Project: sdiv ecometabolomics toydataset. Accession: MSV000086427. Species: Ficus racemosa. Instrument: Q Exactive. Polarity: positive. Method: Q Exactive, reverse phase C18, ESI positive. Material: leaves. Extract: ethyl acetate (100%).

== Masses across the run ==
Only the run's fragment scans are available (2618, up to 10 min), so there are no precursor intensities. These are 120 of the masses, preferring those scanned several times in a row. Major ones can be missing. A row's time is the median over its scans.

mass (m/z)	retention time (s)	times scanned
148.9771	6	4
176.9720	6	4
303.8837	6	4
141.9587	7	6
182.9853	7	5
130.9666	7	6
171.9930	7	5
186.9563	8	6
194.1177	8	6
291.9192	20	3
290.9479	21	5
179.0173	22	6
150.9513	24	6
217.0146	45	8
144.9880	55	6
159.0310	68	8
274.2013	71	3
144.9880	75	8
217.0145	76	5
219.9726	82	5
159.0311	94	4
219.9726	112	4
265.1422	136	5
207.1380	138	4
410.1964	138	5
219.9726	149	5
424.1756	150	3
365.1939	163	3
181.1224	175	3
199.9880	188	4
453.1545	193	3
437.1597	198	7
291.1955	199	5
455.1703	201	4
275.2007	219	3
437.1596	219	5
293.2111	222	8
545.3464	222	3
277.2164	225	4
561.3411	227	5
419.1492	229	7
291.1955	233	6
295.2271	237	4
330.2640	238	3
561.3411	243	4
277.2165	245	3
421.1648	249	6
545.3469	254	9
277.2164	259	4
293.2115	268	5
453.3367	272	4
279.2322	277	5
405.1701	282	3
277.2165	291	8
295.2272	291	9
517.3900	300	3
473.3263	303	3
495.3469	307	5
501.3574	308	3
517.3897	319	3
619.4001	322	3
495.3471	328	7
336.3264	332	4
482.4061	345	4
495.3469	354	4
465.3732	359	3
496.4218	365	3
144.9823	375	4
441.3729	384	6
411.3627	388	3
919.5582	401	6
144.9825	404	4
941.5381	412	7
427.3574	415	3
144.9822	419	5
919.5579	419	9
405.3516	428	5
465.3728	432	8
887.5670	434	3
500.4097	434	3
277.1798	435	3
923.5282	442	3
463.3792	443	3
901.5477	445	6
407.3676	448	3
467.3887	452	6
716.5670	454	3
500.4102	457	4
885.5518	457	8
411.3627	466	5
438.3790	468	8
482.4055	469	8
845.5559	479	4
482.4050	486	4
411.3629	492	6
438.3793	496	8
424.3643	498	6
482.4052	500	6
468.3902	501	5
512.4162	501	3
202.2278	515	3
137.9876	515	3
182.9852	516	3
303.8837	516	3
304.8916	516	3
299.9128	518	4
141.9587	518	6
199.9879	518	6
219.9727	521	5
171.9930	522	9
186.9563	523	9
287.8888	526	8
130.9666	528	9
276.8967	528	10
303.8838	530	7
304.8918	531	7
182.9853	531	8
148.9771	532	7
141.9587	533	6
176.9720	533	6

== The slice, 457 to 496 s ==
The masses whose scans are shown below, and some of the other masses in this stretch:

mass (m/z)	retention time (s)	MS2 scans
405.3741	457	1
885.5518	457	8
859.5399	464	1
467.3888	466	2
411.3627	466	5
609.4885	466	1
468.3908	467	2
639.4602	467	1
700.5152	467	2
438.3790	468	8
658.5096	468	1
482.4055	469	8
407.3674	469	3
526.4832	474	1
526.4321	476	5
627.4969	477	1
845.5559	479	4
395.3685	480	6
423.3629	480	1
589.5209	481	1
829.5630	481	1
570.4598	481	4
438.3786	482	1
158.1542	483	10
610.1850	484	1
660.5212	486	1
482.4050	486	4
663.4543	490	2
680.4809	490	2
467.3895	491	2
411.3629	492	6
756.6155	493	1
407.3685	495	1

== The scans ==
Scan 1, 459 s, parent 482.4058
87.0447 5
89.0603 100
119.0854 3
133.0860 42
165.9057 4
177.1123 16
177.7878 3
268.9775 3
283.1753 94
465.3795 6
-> C25H56NO7+; most likely C25H52O7 as [M+NH4]+. No structure assigned. Class: Organooxygen compounds.
Possible structures for C25H52O7 [M+NH4]+ (probability): CCCCCCCCCCCCCOCCOCCOCCOCCOCCOCCO (28%) | CCCCCCCCCCCC(C)OCCOCCOCCOCCOCCOCCO (in silico) (6%) | none of these (66%)
Assigned peaks: m/z 465.3795 C25H53O7+ (loss of NH3) | m/z 87.0447 C4H7O2+

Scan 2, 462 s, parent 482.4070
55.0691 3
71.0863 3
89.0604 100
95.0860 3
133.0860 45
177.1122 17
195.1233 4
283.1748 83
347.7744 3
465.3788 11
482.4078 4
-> C25H56NO7+; most likely C25H52O7 as [M+NH4]+. No structure assigned. Class: Organooxygen compounds.
Possible structures for C25H52O7 [M+NH4]+ (probability): CCCCCCCCCCCCCOCCOCCOCCOCCOCCOCCO (28%) | CCCCCCCCCCCC(C)OCCOCCOCCOCCOCCOCCO (in silico) (6%) | none of these (66%)
Assigned peaks: m/z 482.4078 precursor | m/z 195.1233 C8H19O5+

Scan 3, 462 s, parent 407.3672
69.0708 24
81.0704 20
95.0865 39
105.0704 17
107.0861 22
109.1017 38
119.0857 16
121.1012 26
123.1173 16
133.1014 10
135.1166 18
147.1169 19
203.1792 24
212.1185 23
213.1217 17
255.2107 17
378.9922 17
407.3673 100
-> The ion is C30H47+.
Possible structures for C30H50O2 [M+H-2H2O]+ (probability): Betulin, C=C(C)C1CCC2(CO)CCC3(C)C(CCC4C5(C)CCC(O)C(C)(C)C5CCC43C)C12 (6%) | Faradiol, CC1=CCC2(C)C(O)CC3(C)C(CCC4C5(C)CCC(O)C(C)(C)C5CCC43C)C2C1C (4%) | none of these (90%)
Assigned peaks: m/z 407.3673 precursor | m/z 147.1169 C11H15+ | m/z 135.1166 C10H15+ | m/z 123.1173 C9H15+ | m/z 119.0857 C9H11+ | m/z 109.1017 C8H13+ | m/z 107.0861 C8H11+ | m/z 105.0704 C8H9+ | m/z 95.0865 C7H11+ | m/z 81.0704 C6H9+ | m/z 69.0708 C5H9+

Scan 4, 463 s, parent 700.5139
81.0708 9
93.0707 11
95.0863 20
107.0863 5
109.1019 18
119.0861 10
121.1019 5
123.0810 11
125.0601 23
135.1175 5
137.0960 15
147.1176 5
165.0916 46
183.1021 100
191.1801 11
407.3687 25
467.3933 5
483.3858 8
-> C42H70NO7+; most likely C42H66O7 as [M+NH4]+. No structure assigned. Class: Prenol lipids.
Assigned peaks: m/z 483.3858 C32H51O3+ | m/z 407.3687 C30H47+ | m/z 191.1801 C14H23+ | m/z 183.1021 C10H15O3+ | m/z 165.0916 C10H13O2+ | m/z 147.1176 C11H15+ | m/z 137.0960 C9H13O+ | m/z 135.1175 C10H15+ | m/z 125.0601 C7H9O2+ | m/z 123.0810 C8H11O+ | m/z 119.0861 C9H11+ | m/z 109.1019 C8H13+ | m/z 107.0863 C8H11+ | m/z 95.0863 C7H11+ | m/z 93.0707 C7H9+ | m/z 81.0708 C6H9+

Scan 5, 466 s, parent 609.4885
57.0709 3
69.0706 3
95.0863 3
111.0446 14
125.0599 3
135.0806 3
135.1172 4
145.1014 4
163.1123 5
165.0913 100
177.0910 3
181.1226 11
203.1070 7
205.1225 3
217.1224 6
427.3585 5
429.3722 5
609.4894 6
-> Best ion formula, uncertain: C40H65O4+. A better scan would help confirm this.
Assigned peaks: m/z 609.4894 precursor | m/z 427.3585 C29H47O2+ (loss of C11H18O2) | m/z 217.1224 C14H17O2+ | m/z 203.1070 C13H15O2+ | m/z 181.1226 C11H17O2+ | m/z 165.0913 C10H13O2+ | m/z 163.1123 C11H15O+ | m/z 111.0446 C6H7O2+

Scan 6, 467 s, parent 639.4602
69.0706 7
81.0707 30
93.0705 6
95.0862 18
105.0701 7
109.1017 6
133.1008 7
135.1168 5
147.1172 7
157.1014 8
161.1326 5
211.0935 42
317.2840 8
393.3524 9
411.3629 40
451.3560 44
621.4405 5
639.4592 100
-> Best ion formula, uncertain: C38H64NaO6+.
Assigned peaks: m/z 639.4592 precursor | m/z 451.3560 C29H48NaO2+ (loss of C9H16O4) | m/z 393.3524 C29H45+ | m/z 317.2840 C20H38NaO+ | m/z 161.1326 C12H17+ | m/z 157.1014 C12H13+ | m/z 147.1172 C11H15+ | m/z 135.1168 C10H15+ | m/z 109.1017 C8H13+ | m/z 105.0701 C8H9+ | m/z 95.0862 C7H11+ | m/z 93.0705 C7H9+ | m/z 81.0707 C6H9+ | m/z 69.0706 C5H9+

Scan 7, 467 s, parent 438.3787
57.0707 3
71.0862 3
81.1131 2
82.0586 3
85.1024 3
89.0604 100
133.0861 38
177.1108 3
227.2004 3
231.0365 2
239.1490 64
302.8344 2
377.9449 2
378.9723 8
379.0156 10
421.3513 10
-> C23H52NO6+; most likely C23H48O6 as [M+NH4]+. No structure assigned. Class: Organooxygen compounds.
Possible structures for C23H48O6 [M+NH4]+ (probability): 2-[2-[2-[2-(2-tridecoxyethoxy)ethoxy]ethoxy]ethoxy]ethanol, CCCCCCCCCCCCCOCCOCCOCCOCCOCCO (13%) | CCCCCCCCCCCC(C)OCCOCCOCCOCCOCCO (in silico) (8%) | CCCCCCCC(CCCCC)OCCOCCOCCOCCOCCO (3%) | none of these (76%)
Assigned peaks: m/z 239.1490 C10H23O6+ (loss of C13H29N)

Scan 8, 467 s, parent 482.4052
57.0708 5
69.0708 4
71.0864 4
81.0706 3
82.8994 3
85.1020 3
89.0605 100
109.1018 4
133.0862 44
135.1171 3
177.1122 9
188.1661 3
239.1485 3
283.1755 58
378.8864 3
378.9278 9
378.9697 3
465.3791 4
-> C25H56NO7+; most likely C25H52O7 as [M+NH4]+. No structure assigned.
Possible structures for C25H52O7 [M+NH4]+ (probability): CCCCCCCCCCCCCOCCOCCOCCOCCOCCOCCO (28%) | CCCCCCCCCCCC(C)OCCOCCOCCOCCOCCOCCO (in silico) (6%) | none of these (66%)
Assigned peaks: m/z 465.3791 C25H53O7+ (loss of NH3) | m/z 283.1755 C12H27O7+ (loss of C13H29N) | m/z 109.1018 C8H13+ | m/z 71.0864 C5H11+ | m/z 69.0708 C5H9+ | m/z 57.0708 C4H9+

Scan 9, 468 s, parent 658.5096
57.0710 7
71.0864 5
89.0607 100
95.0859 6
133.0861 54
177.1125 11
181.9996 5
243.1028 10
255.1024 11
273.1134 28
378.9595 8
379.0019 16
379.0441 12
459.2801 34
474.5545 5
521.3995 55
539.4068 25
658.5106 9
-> Best ion formula, uncertain: C33H72NO11+.
Assigned peaks: m/z 658.5106 precursor | m/z 243.1028 C15H15O3+ | m/z 177.1125 C8H17O4+ | m/z 95.0859 C7H11+ | m/z 89.0607 C4H9O2+ | m/z 71.0864 C5H11+ | m/z 57.0710 C4H9+

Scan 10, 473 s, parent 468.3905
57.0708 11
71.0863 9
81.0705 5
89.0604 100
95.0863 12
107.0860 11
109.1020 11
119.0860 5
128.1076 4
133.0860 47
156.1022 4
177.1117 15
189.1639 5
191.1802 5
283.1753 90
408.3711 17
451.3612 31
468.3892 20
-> C24H54NO7+; most likely C24H50O7 as [M+NH4]+. No structure assigned.
Possible structures for C24H50O7 [M+NH4]+ (probability): Hexaethylene glycol monododecyl ether, CCCCCCCCCCCCOCCOCCOCCOCCOCCOCCO (24%) | CCCCCCCCCCC(C)OCCOCCOCCOCCOCCOCCO (in silico) (5%) | none of these (71%)
Assigned peaks: m/z 468.3892 precursor | m/z 191.1802 C14H23+ | m/z 189.1639 C14H21+ | m/z 119.0860 C9H11+ | m/z 109.1020 C8H13+ | m/z 107.0860 C8H11+ | m/z 95.0863 C7H11+ | m/z 81.0705 C6H9+ | m/z 71.0863 C5H11+ | m/z 57.0708 C4H9+

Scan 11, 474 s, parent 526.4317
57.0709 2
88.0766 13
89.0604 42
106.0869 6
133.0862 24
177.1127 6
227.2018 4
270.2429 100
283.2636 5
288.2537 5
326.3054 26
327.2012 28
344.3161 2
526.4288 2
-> The ion is C27H60NO8+. A better scan would help confirm this.

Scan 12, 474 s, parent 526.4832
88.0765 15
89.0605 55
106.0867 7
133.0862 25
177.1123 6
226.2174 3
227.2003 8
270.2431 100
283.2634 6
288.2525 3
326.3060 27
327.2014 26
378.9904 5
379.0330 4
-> The ion is C32H64NO4+.
Assigned peaks: m/z 326.3060 C20H40NO2+ | m/z 270.2431 C16H32NO2+ | m/z 106.0867 C4H12NO2+ | m/z 88.0765 C4H10NO+

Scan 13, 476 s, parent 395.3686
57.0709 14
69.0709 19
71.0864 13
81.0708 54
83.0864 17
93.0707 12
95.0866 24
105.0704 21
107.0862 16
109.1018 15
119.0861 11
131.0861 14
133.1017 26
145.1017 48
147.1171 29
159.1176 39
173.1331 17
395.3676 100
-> C29H47+; most likely C29H50O2 as [M+H-2H2O]+. No structure assigned. Class: Steroids and steroid derivatives.
Assigned peaks: m/z 395.3676 precursor | m/z 173.1331 C13H17+ | m/z 159.1176 C12H15+ | m/z 147.1171 C11H15+ | m/z 145.1017 C11H13+ | m/z 131.0861 C10H11+ | m/z 119.0861 C9H11+ | m/z 109.1018 C8H13+ | m/z 107.0862 C8H11+ | m/z 105.0704 C8H9+ | m/z 95.0866 C7H11+ | m/z 93.0707 C7H9+ | m/z 83.0864 C6H11+ | m/z 81.0708 C6H9+ | m/z 71.0864 C5H11+ | m/z 69.0709 C5H9+ | m/z 57.0709 C4H9+

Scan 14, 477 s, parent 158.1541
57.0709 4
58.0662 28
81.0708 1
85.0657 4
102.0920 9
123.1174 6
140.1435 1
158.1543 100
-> [M+H]+ of C9H19NO, probably 2,2,6,6-Tetramethyl-4-piperidinol, CC1(C)CC(O)CC(C)(C)N1.
Possible structures for C9H19NO [M+H]+ (probability): 2,2,6,6-Tetramethyl-4-piperidinol, CC1(C)CC(O)CC(C)(C)N1 (77%) | none of these (23%)
Assigned peaks: m/z 158.1543 precursor | m/z 123.1174 C9H15+ (loss of H2O + NH3) | m/z 102.0920 C5H12NO+ (loss of C4H8) | m/z 85.0657 C5H9O+ (loss of C4H11N) | m/z 81.0708 C6H9+ | m/z 58.0662 C3H8N+ (loss of C6H12O) | m/z 57.0709 C4H9+ (loss of C5H11NO)

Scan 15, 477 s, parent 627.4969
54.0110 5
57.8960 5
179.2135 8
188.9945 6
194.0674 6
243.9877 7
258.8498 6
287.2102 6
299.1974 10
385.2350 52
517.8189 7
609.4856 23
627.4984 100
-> Formula candidates: C35H67N2O7+, score 0.29.

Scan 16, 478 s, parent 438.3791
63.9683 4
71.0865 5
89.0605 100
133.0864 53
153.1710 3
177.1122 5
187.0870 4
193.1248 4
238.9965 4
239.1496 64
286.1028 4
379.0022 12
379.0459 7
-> C23H52NO6+; most likely C23H48O6 as [M+NH4]+. No structure assigned. Class: Organooxygen compounds.
Possible structures for C23H48O6 [M+NH4]+ (probability): 2-[2-[2-[2-(2-tridecoxyethoxy)ethoxy]ethoxy]ethoxy]ethanol, CCCCCCCCCCCCCOCCOCCOCCOCCOCCO (13%) | CCCCCCCCCCCC(C)OCCOCCOCCOCCOCCO (in silico) (8%) | CCCCCCCC(CCCCC)OCCOCCOCCOCCOCCO (3%) | none of these (76%)
Assigned peaks: m/z 239.1496 C10H23O6+ (loss of C13H29N) | m/z 71.0865 C5H11+

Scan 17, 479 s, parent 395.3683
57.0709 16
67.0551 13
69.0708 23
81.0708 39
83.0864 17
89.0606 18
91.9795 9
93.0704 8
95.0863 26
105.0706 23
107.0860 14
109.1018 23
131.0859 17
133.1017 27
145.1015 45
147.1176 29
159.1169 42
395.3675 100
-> C29H47+; most likely C29H50O2 as [M+H-2H2O]+. No structure assigned. Class: Steroids and steroid derivatives.
Assigned peaks: m/z 395.3675 precursor | m/z 159.1169 C12H15+ | m/z 147.1176 C11H15+ | m/z 145.1015 C11H13+ | m/z 131.0859 C10H11+ | m/z 109.1018 C8H13+ | m/z 107.0860 C8H11+ | m/z 105.0706 C8H9+ | m/z 95.0863 C7H11+ | m/z 93.0704 C7H9+ | m/z 83.0864 C6H11+ | m/z 81.0708 C6H9+ | m/z 69.0708 C5H9+ | m/z 67.0551 C5H7+ | m/z 57.0709 C4H9+

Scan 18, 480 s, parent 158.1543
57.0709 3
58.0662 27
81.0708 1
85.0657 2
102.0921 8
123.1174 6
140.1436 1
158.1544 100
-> [M+H]+ of C9H19NO, probably 2,2,6,6-Tetramethyl-4-piperidinol, CC1(C)CC(O)CC(C)(C)N1.
Possible structures for C9H19NO [M+H]+ (probability): 2,2,6,6-Tetramethyl-4-piperidinol, CC1(C)CC(O)CC(C)(C)N1 (77%) | none of these (23%)
Assigned peaks: m/z 158.1544 precursor | m/z 123.1174 C9H15+ (loss of H2O + NH3) | m/z 102.0921 C5H12NO+ (loss of C4H8) | m/z 85.0657 C5H9O+ (loss of C4H11N) | m/z 81.0708 C6H9+ | m/z 58.0662 C3H8N+ (loss of C6H12O) | m/z 57.0709 C4H9+ (loss of C5H11NO)

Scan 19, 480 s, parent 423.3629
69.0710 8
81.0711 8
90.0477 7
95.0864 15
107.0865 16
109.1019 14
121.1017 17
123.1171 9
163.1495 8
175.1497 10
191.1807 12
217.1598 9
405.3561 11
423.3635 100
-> Best ion formula, uncertain: C30H47O+.
Possible structures (probability): Dihydroniloticin, CC(CC(O)C1OC1(C)C)C1CCC2(C)C3=CCC4C(C)(C)C(O)CCC4(C)C3CCC12C as [M+H-2H2O]+ (10%) | Ganodermadiol, CC(=CCCC(C)C1CCC2(C)C3=CCC4C(C)(CCC(O)C4(C)C)C3=CCC12C)CO as [M+H-H2O]+ (4%) | none of these (86%)
Assigned peaks: m/z 423.3635 precursor | m/z 217.1598 C15H21O+ | m/z 191.1807 C14H23+ | m/z 175.1497 C13H19+ | m/z 163.1495 C12H19+ | m/z 123.1171 C9H15+ | m/z 109.1019 C8H13+ | m/z 107.0865 C8H11+ | m/z 95.0864 C7H11+ | m/z 90.0477 C7H6+• | m/z 81.0711 C6H9+ | m/z 69.0710 C5H9+

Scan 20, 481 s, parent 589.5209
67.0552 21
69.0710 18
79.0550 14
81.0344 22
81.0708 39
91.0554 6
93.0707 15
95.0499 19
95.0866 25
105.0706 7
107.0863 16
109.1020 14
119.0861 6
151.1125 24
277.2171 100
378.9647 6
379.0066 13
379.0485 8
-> By mass alone: 151.1125 C10H15O+, 119.0861 C9H11+, 109.1020 C8H13+, 107.0863 C8H11+, 105.0706 C8H9+, 95.0499 C6H7O+, 93.0707 C7H9+, 81.0344 C5H5O+, 79.0550 C6H7+.

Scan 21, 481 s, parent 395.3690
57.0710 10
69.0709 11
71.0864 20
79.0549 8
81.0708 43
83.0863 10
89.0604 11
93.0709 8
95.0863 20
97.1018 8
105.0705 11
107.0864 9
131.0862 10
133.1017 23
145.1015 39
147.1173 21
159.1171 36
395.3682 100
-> C29H47+; most likely C29H50O2 as [M+H-2H2O]+. No structure assigned. Class: Steroids and steroid derivatives.
Assigned peaks: m/z 395.3682 precursor | m/z 159.1171 C12H15+ | m/z 147.1173 C11H15+ | m/z 145.1015 C11H13+ | m/z 131.0862 C10H11+ | m/z 107.0864 C8H11+ | m/z 105.0705 C8H9+ | m/z 97.1018 C7H13+ | m/z 95.0863 C7H11+ | m/z 93.0709 C7H9+ | m/z 83.0863 C6H11+ | m/z 81.0708 C6H9+ | m/z 79.0549 C6H7+ | m/z 71.0864 C5H11+ | m/z 69.0709 C5H9+ | m/z 57.0710 C4H9+

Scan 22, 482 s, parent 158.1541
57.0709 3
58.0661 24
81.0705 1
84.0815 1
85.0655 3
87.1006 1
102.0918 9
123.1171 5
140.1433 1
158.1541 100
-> [M+H]+ of C9H19NO, probably 2,2,6,6-Tetramethyl-4-piperidinol, CC1(C)CC(O)CC(C)(C)N1.
Possible structures for C9H19NO [M+H]+ (probability): 2,2,6,6-Tetramethyl-4-piperidinol, CC1(C)CC(O)CC(C)(C)N1 (77%) | none of these (23%)
Assigned peaks: m/z 158.1541 precursor | m/z 123.1171 C9H15+ (loss of H2O + NH3) | m/z 102.0918 C5H12NO+ (loss of C4H8) | m/z 85.0655 C5H9O+ (loss of C4H11N) | m/z 81.0705 C6H9+ | m/z 58.0661 C3H8N+ (loss of C6H12O) | m/z 57.0709 C4H9+ (loss of C5H11NO)

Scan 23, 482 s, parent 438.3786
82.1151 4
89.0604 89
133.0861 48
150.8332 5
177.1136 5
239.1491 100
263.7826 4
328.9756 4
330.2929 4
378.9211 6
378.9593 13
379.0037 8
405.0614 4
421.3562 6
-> C23H52NO6+; most likely C23H48O6 as [M+NH4]+. No structure assigned.
Possible structures for C23H48O6 [M+NH4]+ (probability): 2-[2-[2-[2-(2-tridecoxyethoxy)ethoxy]ethoxy]ethoxy]ethanol, CCCCCCCCCCCCCOCCOCCOCCOCCOCCO (13%) | CCCCCCCCCCCC(C)OCCOCCOCCOCCOCCO (in silico) (8%) | CCCCCCCC(CCCCC)OCCOCCOCCOCCOCCO (3%) | none of these (76%)
Assigned peaks: m/z 239.1491 C10H23O6+ (loss of C13H29N)

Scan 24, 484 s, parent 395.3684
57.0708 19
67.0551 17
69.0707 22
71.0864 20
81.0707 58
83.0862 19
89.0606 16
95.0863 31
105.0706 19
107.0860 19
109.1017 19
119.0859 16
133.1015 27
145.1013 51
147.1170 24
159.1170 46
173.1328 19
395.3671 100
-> C29H47+; most likely C29H50O2 as [M+H-2H2O]+. No structure assigned. Class: Steroids and steroid derivatives.
Assigned peaks: m/z 395.3671 precursor | m/z 173.1328 C13H17+ | m/z 159.1170 C12H15+ | m/z 147.1170 C11H15+ | m/z 145.1013 C11H13+ | m/z 119.0859 C9H11+ | m/z 109.1017 C8H13+ | m/z 107.0860 C8H11+ | m/z 105.0706 C8H9+ | m/z 95.0863 C7H11+ | m/z 83.0862 C6H11+ | m/z 81.0707 C6H9+ | m/z 71.0864 C5H11+ | m/z 69.0707 C5H9+ | m/z 67.0551 C5H7+ | m/z 57.0708 C4H9+

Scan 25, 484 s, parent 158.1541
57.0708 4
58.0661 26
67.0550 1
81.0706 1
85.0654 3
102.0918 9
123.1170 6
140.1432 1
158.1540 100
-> [M+H]+ of C9H19NO, probably 2,2,6,6-Tetramethyl-4-piperidinol, CC1(C)CC(O)CC(C)(C)N1.
Possible structures for C9H19NO [M+H]+ (probability): 2,2,6,6-Tetramethyl-4-piperidinol, CC1(C)CC(O)CC(C)(C)N1 (77%) | none of these (23%)
Assigned peaks: m/z 158.1540 precursor | m/z 123.1170 C9H15+ (loss of H2O + NH3) | m/z 102.0918 C5H12NO+ (loss of C4H8) | m/z 85.0654 C5H9O+ (loss of C4H11N) | m/z 81.0706 C6H9+ | m/z 58.0661 C3H8N+ (loss of C6H12O) | m/z 57.0708 C4H9+ (loss of C5H11NO)

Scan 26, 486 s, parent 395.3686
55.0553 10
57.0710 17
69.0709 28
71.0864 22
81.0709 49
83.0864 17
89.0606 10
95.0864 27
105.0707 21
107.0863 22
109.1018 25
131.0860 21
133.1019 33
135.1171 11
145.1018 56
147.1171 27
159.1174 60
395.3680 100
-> C29H47+; most likely C29H50O2 as [M+H-2H2O]+. No structure assigned. Class: Steroids and steroid derivatives.
Assigned peaks: m/z 395.3680 precursor | m/z 159.1174 C12H15+ | m/z 147.1171 C11H15+ | m/z 145.1018 C11H13+ | m/z 135.1171 C10H15+ | m/z 131.0860 C10H11+ | m/z 109.1018 C8H13+ | m/z 107.0863 C8H11+ | m/z 105.0707 C8H9+ | m/z 95.0864 C7H11+ | m/z 83.0864 C6H11+ | m/z 81.0709 C6H9+ | m/z 71.0864 C5H11+ | m/z 69.0709 C5H9+ | m/z 57.0710 C4H9+ | m/z 55.0553 C4H7+

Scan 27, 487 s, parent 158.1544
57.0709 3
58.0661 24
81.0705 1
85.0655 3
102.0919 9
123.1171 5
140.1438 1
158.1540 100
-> [M+H]+ of C9H19NO, probably 2,2,6,6-Tetramethyl-4-piperidinol, CC1(C)CC(O)CC(C)(C)N1.
Possible structures for C9H19NO [M+H]+ (probability): 2,2,6,6-Tetramethyl-4-piperidinol, CC1(C)CC(O)CC(C)(C)N1 (77%) | none of these (23%)
Assigned peaks: m/z 158.1540 precursor | m/z 123.1171 C9H15+ (loss of H2O + NH3) | m/z 102.0919 C5H12NO+ (loss of C4H8) | m/z 85.0655 C5H9O+ (loss of C4H11N) | m/z 81.0705 C6H9+ | m/z 58.0661 C3H8N+ (loss of C6H12O) | m/z 57.0709 C4H9+ (loss of C5H11NO)

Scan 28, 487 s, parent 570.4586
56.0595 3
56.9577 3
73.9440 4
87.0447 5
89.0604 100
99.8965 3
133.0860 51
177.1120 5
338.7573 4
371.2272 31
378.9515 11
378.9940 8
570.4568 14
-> C29H64NO9+; most likely C29H60O9 as [M+NH4]+. No structure assigned. A better scan would help confirm this.
Possible structures for C29H60O9 [M+NH4]+ (probability): CCCCCCCCCCCC(C)OCCOCCOCCOCCOCCOCCOCCOCCO (19%) | CCCCCCCCCCCCCOCCOCCOCCOCCOCCOCCOCCOCCO (5%) | none of these (76%)
Assigned peaks: m/z 570.4568 precursor | m/z 177.1120 C8H17O4+ | m/z 89.0604 C4H9O2+ | m/z 87.0447 C4H7O2+

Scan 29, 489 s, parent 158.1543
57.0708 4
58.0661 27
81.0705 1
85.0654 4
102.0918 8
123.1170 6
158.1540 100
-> [M+H]+ of C9H19NO, probably 2,2,6,6-Tetramethyl-4-piperidinol, CC1(C)CC(O)CC(C)(C)N1.
Possible structures for C9H19NO [M+H]+ (probability): 2,2,6,6-Tetramethyl-4-piperidinol, CC1(C)CC(O)CC(C)(C)N1 (77%) | none of these (23%)
Assigned peaks: m/z 158.1540 precursor | m/z 123.1170 C9H15+ (loss of H2O + NH3) | m/z 102.0918 C5H12NO+ (loss of C4H8) | m/z 85.0654 C5H9O+ (loss of C4H11N) | m/z 58.0661 C3H8N+ (loss of C6H12O) | m/z 57.0708 C4H9+ (loss of C5H11NO)

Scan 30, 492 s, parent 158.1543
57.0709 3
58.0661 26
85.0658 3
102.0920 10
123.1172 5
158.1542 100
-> [M+H]+ of C9H19NO, probably 2,2,6,6-Tetramethyl-4-piperidinol, CC1(C)CC(O)CC(C)(C)N1.
Possible structures for C9H19NO [M+H]+ (probability): 2,2,6,6-Tetramethyl-4-piperidinol, CC1(C)CC(O)CC(C)(C)N1 (77%) | none of these (23%)
Assigned peaks: m/z 158.1542 precursor | m/z 123.1172 C9H15+ (loss of H2O + NH3) | m/z 102.0920 C5H12NO+ (loss of C4H8) | m/z 85.0658 C5H9O+ (loss of C4H11N) | m/z 58.0661 C3H8N+ (loss of C6H12O) | m/z 57.0709 C4H9+ (loss of C5H11NO)

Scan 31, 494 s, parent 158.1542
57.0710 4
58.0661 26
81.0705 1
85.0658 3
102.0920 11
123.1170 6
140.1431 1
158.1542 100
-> [M+H]+ of C9H19NO, probably 2,2,6,6-Tetramethyl-4-piperidinol, CC1(C)CC(O)CC(C)(C)N1.
Possible structures for C9H19NO [M+H]+ (probability): 2,2,6,6-Tetramethyl-4-piperidinol, CC1(C)CC(O)CC(C)(C)N1 (77%) | none of these (23%)
Assigned peaks: m/z 158.1542 precursor | m/z 123.1170 C9H15+ (loss of H2O + NH3) | m/z 102.0920 C5H12NO+ (loss of C4H8) | m/z 85.0658 C5H9O+ (loss of C4H11N) | m/z 58.0661 C3H8N+ (loss of C6H12O) | m/z 57.0710 C4H9+ (loss of C5H11NO)

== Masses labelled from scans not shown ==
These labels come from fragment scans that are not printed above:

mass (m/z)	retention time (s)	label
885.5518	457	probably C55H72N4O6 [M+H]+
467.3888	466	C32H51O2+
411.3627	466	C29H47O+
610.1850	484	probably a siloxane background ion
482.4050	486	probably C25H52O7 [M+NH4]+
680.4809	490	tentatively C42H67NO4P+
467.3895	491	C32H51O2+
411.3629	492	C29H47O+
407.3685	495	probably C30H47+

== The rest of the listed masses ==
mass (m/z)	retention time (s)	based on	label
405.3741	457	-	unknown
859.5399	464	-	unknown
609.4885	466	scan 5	tentatively C40H65O4+
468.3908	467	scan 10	probably C24H50O7 [M+NH4]+
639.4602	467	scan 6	tentatively C38H64NaO6+
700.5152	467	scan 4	probably C42H66O7 [M+NH4]+
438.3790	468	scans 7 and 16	probably C23H48O6 [M+NH4]+
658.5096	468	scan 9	tentatively C33H72NO11+
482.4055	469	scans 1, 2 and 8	probably C25H52O7 [M+NH4]+
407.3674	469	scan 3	C30H47+
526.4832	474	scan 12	C32H64NO4+
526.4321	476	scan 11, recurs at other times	probably C27H60NO8+ (perhaps background, or a peak's tail)
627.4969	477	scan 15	unknown
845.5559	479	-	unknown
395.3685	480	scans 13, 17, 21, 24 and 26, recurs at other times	probably C29H50O2 [M+H-2H2O]+ (perhaps background, or a peak's tail)
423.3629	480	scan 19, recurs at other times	tentatively C30H47O+ (perhaps background, or a peak's tail)
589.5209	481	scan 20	unknown
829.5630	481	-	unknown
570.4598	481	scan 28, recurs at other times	probably C29H60O9 [M+NH4]+ (perhaps background, or a peak's tail)
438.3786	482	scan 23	probably C23H48O6 [M+NH4]+
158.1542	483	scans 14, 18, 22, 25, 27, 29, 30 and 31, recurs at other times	likely 2,2,6,6-Tetramethyl-4-piperidinol, C9H19NO [M+H]+, usually a lab contaminant (perhaps background, or a peak's tail)
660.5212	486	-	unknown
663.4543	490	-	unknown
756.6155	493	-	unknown